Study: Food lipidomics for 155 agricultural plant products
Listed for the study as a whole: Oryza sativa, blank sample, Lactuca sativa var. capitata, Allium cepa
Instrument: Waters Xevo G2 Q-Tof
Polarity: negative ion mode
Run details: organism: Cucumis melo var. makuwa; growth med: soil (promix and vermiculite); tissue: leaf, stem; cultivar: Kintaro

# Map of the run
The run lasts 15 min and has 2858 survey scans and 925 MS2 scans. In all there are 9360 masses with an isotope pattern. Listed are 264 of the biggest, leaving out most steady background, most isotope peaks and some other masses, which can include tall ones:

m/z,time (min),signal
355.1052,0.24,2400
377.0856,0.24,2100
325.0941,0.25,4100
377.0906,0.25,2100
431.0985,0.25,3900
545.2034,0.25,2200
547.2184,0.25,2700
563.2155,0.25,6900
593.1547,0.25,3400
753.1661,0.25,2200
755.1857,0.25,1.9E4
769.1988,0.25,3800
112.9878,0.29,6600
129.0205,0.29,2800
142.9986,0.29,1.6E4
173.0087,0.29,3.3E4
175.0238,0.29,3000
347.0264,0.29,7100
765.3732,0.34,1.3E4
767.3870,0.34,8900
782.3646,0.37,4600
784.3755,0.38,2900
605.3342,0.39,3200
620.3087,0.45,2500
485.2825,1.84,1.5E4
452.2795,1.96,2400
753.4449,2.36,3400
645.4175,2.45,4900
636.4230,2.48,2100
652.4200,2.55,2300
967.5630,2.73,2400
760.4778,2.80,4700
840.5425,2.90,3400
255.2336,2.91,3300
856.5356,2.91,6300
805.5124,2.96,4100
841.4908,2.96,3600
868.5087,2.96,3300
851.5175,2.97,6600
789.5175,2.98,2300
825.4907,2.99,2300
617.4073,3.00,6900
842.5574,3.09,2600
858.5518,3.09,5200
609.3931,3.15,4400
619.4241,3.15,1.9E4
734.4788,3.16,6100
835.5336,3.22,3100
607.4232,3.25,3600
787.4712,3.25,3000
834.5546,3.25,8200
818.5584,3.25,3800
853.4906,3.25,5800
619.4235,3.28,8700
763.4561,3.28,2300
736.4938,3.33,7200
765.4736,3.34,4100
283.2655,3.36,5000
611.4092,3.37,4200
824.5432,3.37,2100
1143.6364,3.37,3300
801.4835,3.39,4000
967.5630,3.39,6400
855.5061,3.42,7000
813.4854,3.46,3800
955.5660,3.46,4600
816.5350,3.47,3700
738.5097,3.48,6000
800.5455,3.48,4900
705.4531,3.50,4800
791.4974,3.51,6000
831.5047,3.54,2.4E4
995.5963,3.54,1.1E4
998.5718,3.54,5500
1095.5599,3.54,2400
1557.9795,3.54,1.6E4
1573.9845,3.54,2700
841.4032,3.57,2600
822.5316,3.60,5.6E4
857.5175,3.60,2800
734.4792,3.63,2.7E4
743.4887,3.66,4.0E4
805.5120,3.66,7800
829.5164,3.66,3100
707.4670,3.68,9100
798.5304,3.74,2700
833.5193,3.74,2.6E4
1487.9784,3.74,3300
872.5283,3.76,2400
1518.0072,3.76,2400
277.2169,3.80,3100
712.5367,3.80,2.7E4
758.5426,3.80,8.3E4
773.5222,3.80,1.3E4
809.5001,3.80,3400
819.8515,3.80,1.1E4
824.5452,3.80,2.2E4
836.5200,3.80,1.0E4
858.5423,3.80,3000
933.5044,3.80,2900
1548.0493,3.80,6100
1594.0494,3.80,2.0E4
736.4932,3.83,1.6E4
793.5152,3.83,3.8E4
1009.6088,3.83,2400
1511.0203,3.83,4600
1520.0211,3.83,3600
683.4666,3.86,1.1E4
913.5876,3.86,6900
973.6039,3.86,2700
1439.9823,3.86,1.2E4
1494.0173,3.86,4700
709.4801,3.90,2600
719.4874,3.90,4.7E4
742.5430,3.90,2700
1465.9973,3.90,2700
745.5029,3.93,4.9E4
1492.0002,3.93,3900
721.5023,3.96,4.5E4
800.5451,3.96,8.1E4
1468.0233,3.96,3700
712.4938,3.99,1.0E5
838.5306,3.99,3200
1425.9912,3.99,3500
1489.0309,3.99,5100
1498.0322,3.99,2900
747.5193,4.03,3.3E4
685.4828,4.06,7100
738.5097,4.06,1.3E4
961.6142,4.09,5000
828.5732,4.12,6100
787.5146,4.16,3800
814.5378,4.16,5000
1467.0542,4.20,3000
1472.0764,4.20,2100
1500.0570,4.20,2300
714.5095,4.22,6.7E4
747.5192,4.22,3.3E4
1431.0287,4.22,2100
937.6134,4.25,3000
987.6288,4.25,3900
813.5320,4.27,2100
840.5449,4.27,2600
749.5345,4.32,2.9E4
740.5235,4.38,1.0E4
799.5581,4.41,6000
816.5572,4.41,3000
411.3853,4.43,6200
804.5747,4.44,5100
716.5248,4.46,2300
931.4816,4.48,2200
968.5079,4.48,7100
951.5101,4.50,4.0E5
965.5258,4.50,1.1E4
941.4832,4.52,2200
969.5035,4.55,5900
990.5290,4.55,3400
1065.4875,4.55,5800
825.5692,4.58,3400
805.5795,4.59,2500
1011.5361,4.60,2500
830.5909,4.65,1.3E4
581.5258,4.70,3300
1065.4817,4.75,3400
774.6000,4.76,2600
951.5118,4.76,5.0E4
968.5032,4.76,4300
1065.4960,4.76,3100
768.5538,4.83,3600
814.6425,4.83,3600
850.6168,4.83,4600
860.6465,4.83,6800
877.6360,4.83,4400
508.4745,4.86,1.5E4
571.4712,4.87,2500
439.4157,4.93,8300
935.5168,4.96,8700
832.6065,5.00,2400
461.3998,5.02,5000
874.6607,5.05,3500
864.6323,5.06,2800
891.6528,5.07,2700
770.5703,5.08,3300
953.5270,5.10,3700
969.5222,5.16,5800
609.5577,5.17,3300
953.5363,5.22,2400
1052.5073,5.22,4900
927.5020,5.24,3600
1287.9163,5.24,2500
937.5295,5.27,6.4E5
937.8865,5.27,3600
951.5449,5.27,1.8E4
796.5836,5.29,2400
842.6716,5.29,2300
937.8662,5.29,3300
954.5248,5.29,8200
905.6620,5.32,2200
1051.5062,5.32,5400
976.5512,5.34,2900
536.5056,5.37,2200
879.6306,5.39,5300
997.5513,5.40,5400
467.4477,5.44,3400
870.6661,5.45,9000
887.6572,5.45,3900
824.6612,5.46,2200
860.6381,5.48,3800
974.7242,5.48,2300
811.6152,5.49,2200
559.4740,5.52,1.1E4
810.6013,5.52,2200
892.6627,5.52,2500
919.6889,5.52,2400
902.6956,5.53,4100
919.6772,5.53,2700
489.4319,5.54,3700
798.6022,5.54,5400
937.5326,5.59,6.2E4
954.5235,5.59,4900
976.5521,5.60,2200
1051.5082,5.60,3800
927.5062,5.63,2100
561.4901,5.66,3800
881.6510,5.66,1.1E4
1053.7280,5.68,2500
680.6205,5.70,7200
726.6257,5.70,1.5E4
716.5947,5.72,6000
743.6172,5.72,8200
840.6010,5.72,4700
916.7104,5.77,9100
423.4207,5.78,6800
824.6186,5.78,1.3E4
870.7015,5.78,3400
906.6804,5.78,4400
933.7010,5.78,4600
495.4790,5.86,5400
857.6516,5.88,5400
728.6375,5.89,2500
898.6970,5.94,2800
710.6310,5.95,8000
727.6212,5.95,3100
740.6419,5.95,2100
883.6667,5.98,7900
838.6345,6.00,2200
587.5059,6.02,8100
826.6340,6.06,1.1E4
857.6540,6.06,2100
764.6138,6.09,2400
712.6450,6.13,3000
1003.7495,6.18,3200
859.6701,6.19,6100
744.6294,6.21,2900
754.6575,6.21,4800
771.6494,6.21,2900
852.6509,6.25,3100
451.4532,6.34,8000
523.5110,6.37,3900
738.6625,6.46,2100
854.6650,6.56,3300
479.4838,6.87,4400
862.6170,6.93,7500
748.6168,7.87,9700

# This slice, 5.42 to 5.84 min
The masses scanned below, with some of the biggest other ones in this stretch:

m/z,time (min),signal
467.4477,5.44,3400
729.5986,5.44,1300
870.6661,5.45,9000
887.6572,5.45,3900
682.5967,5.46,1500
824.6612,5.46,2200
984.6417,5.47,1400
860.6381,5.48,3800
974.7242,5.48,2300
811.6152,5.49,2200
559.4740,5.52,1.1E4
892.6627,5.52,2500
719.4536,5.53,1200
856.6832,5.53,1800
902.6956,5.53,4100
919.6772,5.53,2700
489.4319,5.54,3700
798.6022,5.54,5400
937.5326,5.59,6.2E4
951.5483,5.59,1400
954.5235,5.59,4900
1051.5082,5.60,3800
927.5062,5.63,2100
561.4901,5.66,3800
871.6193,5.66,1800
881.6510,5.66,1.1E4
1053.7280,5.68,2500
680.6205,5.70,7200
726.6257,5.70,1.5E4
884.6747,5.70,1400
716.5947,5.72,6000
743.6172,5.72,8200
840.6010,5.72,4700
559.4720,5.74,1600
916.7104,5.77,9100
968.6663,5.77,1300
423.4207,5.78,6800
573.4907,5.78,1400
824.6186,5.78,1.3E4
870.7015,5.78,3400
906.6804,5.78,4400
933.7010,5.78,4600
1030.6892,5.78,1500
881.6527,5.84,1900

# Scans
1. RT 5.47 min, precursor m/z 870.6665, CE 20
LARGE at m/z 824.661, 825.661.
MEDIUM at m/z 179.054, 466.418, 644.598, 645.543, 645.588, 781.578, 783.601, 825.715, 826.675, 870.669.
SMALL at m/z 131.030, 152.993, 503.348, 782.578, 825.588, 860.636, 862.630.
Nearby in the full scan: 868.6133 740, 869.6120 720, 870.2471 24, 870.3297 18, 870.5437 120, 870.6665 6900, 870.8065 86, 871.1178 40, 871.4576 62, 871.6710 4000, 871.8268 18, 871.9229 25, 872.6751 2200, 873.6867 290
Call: Composition C49H92NO11-; not identified further.
Peak formulas, by exact mass:
  644.598 C42H78NO3-
  645.543 C41H73O5-
  645.588 C42H77O4-
  781.578 C45H81O10- (C4H11NO lost)
  782.578 C44H80NO10- (C5H12O lost)
  783.601 C45H83O10- (C4H9NO lost)
  824.661 C48H90NO9- (CH2O2 lost)
  826.675 C48H92NO9- (CO2 lost)
  870.669 C49H92NO11- precursor

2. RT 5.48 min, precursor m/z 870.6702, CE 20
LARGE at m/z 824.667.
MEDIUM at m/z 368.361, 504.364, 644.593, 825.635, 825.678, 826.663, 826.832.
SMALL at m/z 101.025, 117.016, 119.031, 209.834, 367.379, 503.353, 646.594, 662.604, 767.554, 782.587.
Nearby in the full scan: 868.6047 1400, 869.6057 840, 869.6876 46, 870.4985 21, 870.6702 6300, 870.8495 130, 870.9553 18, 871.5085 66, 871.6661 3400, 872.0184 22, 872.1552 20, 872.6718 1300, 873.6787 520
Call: Composition C49H92NO11-; not identified further.
Peak formulas, by exact mass:
  101.025 C4H5O3-
  644.593 C42H78NO3-
  646.594 C38H80NO6-
  662.604 C42H80NO4-
  782.587 C48H80NO7-
  824.667 C48H90NO9- (CH2O2 lost)

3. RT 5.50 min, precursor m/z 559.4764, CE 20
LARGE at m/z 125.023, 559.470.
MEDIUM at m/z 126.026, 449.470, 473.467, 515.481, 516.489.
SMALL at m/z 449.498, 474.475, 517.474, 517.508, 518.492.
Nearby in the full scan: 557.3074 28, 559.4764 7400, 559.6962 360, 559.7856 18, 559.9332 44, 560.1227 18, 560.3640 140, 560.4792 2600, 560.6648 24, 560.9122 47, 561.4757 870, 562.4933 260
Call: C36H63O4-; most likely C36H64O4 as [M-H]-. No structure assigned.
Peak formulas, by exact mass:
  125.023 C6H5O3-
  515.481 C35H63O2- (CO2 lost)
  559.470 C36H63O4- precursor
Ranked candidates for C36H64O4 [M-H]-:
  CCCCCCCCCCCCCCCCCCCCCCCCCCCCCC(=O)c1c(O)cc(O)cc1O (in silico), p=0.12
  other, p=0.88

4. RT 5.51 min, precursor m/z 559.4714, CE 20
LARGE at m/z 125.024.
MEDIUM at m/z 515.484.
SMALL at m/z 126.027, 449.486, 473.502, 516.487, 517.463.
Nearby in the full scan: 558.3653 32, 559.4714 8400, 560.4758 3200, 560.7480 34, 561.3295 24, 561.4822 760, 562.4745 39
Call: C36H63O4-; most likely C36H64O4 as [M-H]-. No structure assigned.
Peak formulas, by exact mass:
  125.024 C6H5O3-
  515.484 C35H63O2- (CO2 lost)
  517.463 C34H61O3- (C2H2O lost)
Ranked candidates for C36H64O4 [M-H]-:
  CCCCCCCCCCCCCCCCCCCCCCCCCCCCCC(=O)c1c(O)cc(O)cc1O (in silico), p=0.12
  other, p=0.88

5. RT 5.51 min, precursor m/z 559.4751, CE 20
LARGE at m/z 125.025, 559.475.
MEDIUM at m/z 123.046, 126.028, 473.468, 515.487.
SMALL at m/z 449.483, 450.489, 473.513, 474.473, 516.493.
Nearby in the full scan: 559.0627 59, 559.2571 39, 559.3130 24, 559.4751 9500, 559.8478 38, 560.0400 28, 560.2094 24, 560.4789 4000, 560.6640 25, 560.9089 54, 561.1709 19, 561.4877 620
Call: C36H63O4-; most likely C36H64O4 as [M-H]-. No structure assigned.
Peak formulas, by exact mass:
  123.046 C7H7O2-
  125.025 C6H5O3-
  473.468 C33H61O- (C3H2O3 lost)
  515.487 C35H63O2- (CO2 lost)
  559.475 C36H63O4- precursor
Ranked candidates for C36H64O4 [M-H]-:
  CCCCCCCCCCCCCCCCCCCCCCCCCCCCCC(=O)c1c(O)cc(O)cc1O (in silico), p=0.12
  other, p=0.88

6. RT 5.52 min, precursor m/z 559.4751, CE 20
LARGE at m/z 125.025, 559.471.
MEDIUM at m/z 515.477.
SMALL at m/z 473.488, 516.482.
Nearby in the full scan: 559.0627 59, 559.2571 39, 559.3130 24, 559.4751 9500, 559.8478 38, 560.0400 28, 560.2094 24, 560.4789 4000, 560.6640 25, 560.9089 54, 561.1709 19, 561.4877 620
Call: C36H63O4-; most likely C36H64O4 as [M-H]-. No structure assigned.
Peak formulas, by exact mass:
  125.025 C6H5O3-
  559.471 C36H63O4- precursor
Ranked candidates for C36H64O4 [M-H]-:
  CCCCCCCCCCCCCCCCCCCCCCCCCCCCCC(=O)c1c(O)cc(O)cc1O (in silico), p=0.12
  other, p=0.88

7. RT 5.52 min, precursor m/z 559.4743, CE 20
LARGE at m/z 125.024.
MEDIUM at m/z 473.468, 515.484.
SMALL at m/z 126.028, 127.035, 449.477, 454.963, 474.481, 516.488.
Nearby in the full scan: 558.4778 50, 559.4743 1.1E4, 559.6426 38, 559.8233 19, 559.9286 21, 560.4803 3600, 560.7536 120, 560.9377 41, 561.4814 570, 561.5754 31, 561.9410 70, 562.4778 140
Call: C36H63O4-; most likely C36H64O4 as [M-H]-. No structure assigned.
Peak formulas, by exact mass:
  125.024 C6H5O3-
  473.468 C33H61O- (C3H2O3 lost)
  515.484 C35H63O2- (CO2 lost)
Ranked candidates for C36H64O4 [M-H]-:
  CCCCCCCCCCCCCCCCCCCCCCCCCCCCCC(=O)c1c(O)cc(O)cc1O (in silico), p=0.12
  other, p=0.88

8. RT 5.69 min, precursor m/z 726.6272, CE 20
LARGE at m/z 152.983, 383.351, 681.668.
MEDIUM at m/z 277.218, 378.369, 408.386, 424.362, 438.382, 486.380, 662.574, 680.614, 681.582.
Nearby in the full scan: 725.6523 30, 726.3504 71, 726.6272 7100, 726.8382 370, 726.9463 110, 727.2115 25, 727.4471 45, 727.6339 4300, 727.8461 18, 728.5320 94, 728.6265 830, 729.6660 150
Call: Tentative composition C43H84NO7-. Class: Sphingolipids.
Peak formulas, by exact mass:
  277.218 C18H29O2-
  383.351 C24H47O3-
  408.386 C26H50NO2-
  486.380 C27H52NO6-
  662.574 C41H76NO5-
  680.614 C42H82NO5- (CH2O2 lost)

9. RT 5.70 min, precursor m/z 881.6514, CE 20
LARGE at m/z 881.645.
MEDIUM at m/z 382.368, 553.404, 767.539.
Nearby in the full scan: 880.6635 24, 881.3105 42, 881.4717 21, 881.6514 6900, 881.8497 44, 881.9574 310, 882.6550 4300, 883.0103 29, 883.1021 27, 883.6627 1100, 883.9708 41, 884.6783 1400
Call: Tentative composition C54H89O9-. This scan alone may not settle the call.

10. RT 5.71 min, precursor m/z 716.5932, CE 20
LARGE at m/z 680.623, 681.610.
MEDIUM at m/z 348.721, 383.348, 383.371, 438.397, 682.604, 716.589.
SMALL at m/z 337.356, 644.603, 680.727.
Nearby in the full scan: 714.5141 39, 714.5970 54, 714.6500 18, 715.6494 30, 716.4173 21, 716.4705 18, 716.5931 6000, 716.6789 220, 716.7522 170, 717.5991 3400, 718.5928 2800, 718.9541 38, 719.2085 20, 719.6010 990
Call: Appears at about the same time as scan 8, and together they fit one molecule, C42H83NO5, as [M+HCOO]- there and [M+Cl]- here. Likely the lipid Cer 42:1;O4 (C42H83NO5, [M+Cl]-). This ion alone may not settle the call.
Peak formulas, by exact mass:
  383.348 C25H48Cl-
  383.371 C28H47-
  438.397 C27H52NO3-
  644.603 C42H78NO3-
  680.623 C42H82NO5- (HCl lost)
  716.589 C42H83ClNO5- precursor

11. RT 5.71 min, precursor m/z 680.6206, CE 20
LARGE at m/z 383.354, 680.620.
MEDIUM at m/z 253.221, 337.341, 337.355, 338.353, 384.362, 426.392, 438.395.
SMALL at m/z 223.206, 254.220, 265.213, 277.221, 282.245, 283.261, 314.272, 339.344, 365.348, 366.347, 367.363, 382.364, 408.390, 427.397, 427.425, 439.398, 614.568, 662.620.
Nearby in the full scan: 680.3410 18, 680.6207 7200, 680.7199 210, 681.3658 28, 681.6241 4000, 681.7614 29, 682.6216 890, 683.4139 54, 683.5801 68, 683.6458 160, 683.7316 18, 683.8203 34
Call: Elutes with scan 10, and the two masses fit one molecule, C42H83NO5, as [M+Cl]- there and [M-H]- here. That would make the ion C42H82NO5-.
Peak formulas, by exact mass:
  223.206 C15H27O-
  282.245 C17H32NO2-
  314.272 C18H36NO3-
  383.354 C24H47O3-
  426.392 C26H52NO3-
  438.395 C27H52NO3-
  614.568 C37H76NO5- (C5H6 lost)
  680.620 C42H82NO5- precursor

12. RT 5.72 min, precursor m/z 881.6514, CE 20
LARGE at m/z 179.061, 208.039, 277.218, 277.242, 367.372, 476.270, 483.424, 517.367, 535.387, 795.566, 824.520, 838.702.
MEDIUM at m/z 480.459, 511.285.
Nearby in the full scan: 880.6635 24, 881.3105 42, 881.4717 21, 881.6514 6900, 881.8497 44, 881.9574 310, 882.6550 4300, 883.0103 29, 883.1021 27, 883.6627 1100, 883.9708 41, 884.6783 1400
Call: [M+HCOO]- of C53H88O7; probably CCC=CCC=CCC=CCCCCCCCC(=O)OCC1OC(OC2CCC3(C)C(=CCC4C3CCC3(C)C(C(C)CCC(CC)C(C)C)CCC43)C2)C(O)C(O)C1O or a near isomer. This scan alone may not settle the call.
Peak formulas, by exact mass:
  277.218 C18H29O2-
  483.424 C33H55O2-
  517.367 C35H49O3-
  535.387 C28H55O9-
Ranked candidates for C53H88O7 [M+HCOO]-:
  CCC=CCC=CCC=CCCCCCCCC(=O)OCC1OC(OC2CCC3(C)C(=CCC4C3CCC3(C)C(C(C)CCC(CC)C(C)C)CCC43)C2)C(O)C(O)C1O, p=0.25
  other, p=0.75

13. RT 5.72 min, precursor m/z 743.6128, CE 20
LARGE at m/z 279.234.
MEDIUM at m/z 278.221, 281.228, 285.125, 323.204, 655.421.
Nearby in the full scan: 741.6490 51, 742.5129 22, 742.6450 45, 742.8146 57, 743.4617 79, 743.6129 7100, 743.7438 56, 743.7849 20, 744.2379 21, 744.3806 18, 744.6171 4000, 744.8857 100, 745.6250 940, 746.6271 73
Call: Elutes with scan 10, and together they fit one molecule, C42H83NO5, as [M+Cl]- there and [M+NO3]- here. From this scan alone: Tentative composition C47H83O6-. This scan alone may not settle the call.
Peak formulas, by exact mass:
  279.234 C18H31O2-
  281.228 C21H29-
  323.204 C22H27O2-

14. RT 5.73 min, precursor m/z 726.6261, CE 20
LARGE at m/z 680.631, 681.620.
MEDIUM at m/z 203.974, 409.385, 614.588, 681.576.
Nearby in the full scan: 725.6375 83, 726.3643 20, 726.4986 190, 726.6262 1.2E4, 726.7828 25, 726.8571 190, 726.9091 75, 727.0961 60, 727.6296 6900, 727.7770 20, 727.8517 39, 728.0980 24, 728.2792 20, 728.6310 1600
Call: Elutes with scan 10, and together they fit one molecule, C42H83NO5, as [M+Cl]- there and [M+HCOO]- here. So this ion is probably C43H84NO7-.

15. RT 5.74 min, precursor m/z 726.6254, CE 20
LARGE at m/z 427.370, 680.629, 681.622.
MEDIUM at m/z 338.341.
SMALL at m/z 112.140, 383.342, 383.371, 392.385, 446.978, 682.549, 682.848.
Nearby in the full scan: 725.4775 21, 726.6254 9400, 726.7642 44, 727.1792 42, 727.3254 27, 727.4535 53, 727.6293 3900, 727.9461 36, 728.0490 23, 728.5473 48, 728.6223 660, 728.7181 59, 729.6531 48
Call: Comes out with scan 10, and the two masses fit one molecule, C42H83NO5, as [M+Cl]- there and [M+HCOO]- here. That would make the ion C43H84NO7-.

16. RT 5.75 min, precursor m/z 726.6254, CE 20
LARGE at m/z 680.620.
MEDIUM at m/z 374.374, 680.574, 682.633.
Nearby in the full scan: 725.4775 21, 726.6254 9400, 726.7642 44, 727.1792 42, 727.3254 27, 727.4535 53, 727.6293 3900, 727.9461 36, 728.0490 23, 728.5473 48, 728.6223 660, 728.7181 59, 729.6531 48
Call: Elutes with scan 10, and together they fit one molecule, C42H83NO5, as [M+Cl]- there and [M+HCOO]- here. So this ion is probably C43H84NO7-.
Peak formulas, by exact mass:
  680.620 C42H82NO5- (CH2O2 lost)
  682.633 C42H84NO5- (CO2 lost)

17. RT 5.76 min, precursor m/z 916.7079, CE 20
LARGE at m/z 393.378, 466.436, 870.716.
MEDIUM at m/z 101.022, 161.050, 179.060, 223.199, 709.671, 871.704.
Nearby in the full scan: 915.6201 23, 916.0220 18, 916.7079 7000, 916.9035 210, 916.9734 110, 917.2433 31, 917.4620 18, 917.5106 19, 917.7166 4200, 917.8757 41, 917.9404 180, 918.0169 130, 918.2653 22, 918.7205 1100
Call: Tentative composition C51H98NO12-.
Peak formulas, by exact mass:
  709.671 C45H89O5-

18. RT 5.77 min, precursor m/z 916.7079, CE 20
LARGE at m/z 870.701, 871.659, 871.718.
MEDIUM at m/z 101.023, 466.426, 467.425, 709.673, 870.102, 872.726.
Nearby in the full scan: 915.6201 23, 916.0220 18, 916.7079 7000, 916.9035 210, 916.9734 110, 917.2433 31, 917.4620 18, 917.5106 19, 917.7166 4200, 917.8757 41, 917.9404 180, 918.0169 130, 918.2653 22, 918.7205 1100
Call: Composition C51H98NO12-; not identified further. Class: Sphingolipids.
Peak formulas, by exact mass:
  466.426 C29H56NO3-
  467.425 C33H55O-
  709.673 C45H89O5-
  870.701 C50H96NO10- (CH2O2 lost)
  871.659 C49H91O12- (C2H7N lost)
  872.726 C50H98NO10- (CO2 lost)

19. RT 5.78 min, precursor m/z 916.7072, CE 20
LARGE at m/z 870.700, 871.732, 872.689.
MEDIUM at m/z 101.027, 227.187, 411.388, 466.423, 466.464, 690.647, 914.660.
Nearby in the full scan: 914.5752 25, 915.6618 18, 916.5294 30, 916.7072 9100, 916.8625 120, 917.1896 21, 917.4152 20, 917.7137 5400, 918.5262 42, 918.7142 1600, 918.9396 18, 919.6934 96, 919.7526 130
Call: Tentative composition C51H98NO12-.
Peak formulas, by exact mass:
  466.423 C29H56NO3-
  466.464 C30H60NO2-
  690.647 C44H84NO4-
  870.700 C50H96NO10- (CH2O2 lost)
  872.689 C49H94NO11- (C2H4O lost)

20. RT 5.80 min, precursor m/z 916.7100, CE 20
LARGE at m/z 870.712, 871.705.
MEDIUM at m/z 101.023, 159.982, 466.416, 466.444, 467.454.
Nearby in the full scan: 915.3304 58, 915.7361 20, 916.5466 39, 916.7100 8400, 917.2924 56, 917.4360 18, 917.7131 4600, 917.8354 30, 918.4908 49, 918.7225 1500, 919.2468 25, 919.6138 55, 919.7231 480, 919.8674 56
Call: Composition C51H98NO12-; not identified further.

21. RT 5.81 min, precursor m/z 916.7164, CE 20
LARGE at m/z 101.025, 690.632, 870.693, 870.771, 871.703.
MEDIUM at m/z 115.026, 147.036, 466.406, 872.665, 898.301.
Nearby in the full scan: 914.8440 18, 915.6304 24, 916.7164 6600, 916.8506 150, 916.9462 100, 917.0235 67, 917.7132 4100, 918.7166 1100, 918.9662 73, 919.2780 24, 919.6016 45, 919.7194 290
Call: Tentative composition C51H98NO12-. Some main peaks are unassigned, so the spectrum may be mixed.

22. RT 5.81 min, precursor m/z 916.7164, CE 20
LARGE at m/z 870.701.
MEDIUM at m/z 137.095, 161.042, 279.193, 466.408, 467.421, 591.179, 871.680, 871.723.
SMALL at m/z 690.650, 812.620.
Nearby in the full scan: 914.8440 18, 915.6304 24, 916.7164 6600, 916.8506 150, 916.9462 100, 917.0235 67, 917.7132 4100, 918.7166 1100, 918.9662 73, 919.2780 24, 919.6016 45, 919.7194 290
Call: Tentative composition C51H98NO12-.
Peak formulas, by exact mass:
  466.408 C32H52NO-
  690.650 C48H84NO-
  812.620 C46H86NO10- (C5H12O2 lost)
  870.701 C50H96NO10- (CH2O2 lost)
  871.680 C50H95O11- (CH3NO lost)

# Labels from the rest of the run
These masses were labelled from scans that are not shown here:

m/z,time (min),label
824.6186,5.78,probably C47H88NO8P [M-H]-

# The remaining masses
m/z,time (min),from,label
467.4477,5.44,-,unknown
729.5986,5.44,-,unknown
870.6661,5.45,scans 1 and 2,"C49H92NO11-, which with 824.6612, 860.6381 and 887.6572 fits [M+HCOO]- of C48H91NO9"
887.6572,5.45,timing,probably [M+NO3]- of the molecule that gives 870.6661 (C48H91NO9)
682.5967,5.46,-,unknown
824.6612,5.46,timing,probably [M-H]- of the molecule that gives 870.6661 (C48H91NO9)
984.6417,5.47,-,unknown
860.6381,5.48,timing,probably [M+Cl]- of the molecule that gives 870.6661 (C48H91NO9)
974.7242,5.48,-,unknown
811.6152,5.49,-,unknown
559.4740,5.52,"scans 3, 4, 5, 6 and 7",probably C36H64O4 [M-H]-
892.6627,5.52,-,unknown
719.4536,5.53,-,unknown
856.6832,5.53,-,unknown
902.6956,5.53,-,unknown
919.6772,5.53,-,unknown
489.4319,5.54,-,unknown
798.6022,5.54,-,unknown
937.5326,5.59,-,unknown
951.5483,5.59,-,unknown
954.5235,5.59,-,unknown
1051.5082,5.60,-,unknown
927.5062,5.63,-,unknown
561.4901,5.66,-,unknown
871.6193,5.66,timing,probably [M+Cl]- of the molecule that gives 881.6510 (C53H88O7)
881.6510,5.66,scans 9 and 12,"likely CCC=CCC=CCC=CCCCCCCCC(=O)OCC1OC(OC2CCC3(C)C(=CCC4C3CCC3(C)C(C(C)CCC(CC)C(C)C)CCC43)C2)C(O)C(O)C1O or an isomer, C53H88O7 [M+HCOO]-"
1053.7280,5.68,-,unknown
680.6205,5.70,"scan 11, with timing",probably [M-H]- of the molecule that gives 716.5947 (likely Cer 42:1;O4)
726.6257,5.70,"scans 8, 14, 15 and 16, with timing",probably [M+HCOO]- of the molecule that gives 716.5947 (likely Cer 42:1;O4)
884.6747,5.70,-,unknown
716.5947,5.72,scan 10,"likely Cer 42:1;O4, C42H83NO5 [M+Cl]-"
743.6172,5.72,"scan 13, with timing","tentatively C47H83O6-, though it may just be [M+NO3]- of the molecule that gives 716.5947 (likely Cer 42:1;O4)"
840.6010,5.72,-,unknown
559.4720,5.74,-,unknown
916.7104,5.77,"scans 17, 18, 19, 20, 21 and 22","tentatively C51H98NO12-, which with 870.7015, 906.6804 and 933.7010 fits [M+HCOO]- of C50H97NO10"
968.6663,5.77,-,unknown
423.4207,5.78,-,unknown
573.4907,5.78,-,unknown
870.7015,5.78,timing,probably [M-H]- of the molecule that gives 916.7104 (tentatively C50H97NO10)
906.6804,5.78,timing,probably [M+Cl]- of the molecule that gives 916.7104 (tentatively C50H97NO10)
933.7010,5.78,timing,probably [M+NO3]- of the molecule that gives 916.7104 (tentatively C50H97NO10)
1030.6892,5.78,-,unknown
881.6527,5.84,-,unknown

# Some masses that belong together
- At 5.45 min, 4 masses probably come from one molecule, C48H91NO9: 870.6661 [M+HCOO]-, 824.6612 [M-H]-, 860.6381 [M+Cl]- and 887.6572 [M+NO3]-.
- At 5.66 min, 2 masses probably come from one molecule, likely CCC=CCC=CCC=CCCCCCCCC(=O)OCC1OC(OC2CCC3(C)C(=CCC4C3CCC3(C)C(C(C)CCC(CC)C(C)C)CCC43)C2)C(O)C(O)C1O or an isomer (C53H88O7): 881.6510 [M+HCOO]- and 871.6193 [M+Cl]-.
- At 5.72 min, 3 masses probably come from one molecule, likely Cer 42:1;O4 (C42H83NO5): 716.5947 [M+Cl]-, 680.6205 [M-H]- and 726.6257 [M+HCOO]-.
- At 5.77 min, 4 masses probably come from one molecule, C50H97NO10: 916.7104 [M+HCOO]-, 870.7015 [M-H]-, 906.6804 [M+Cl]- and 933.7010 [M+NO3]-.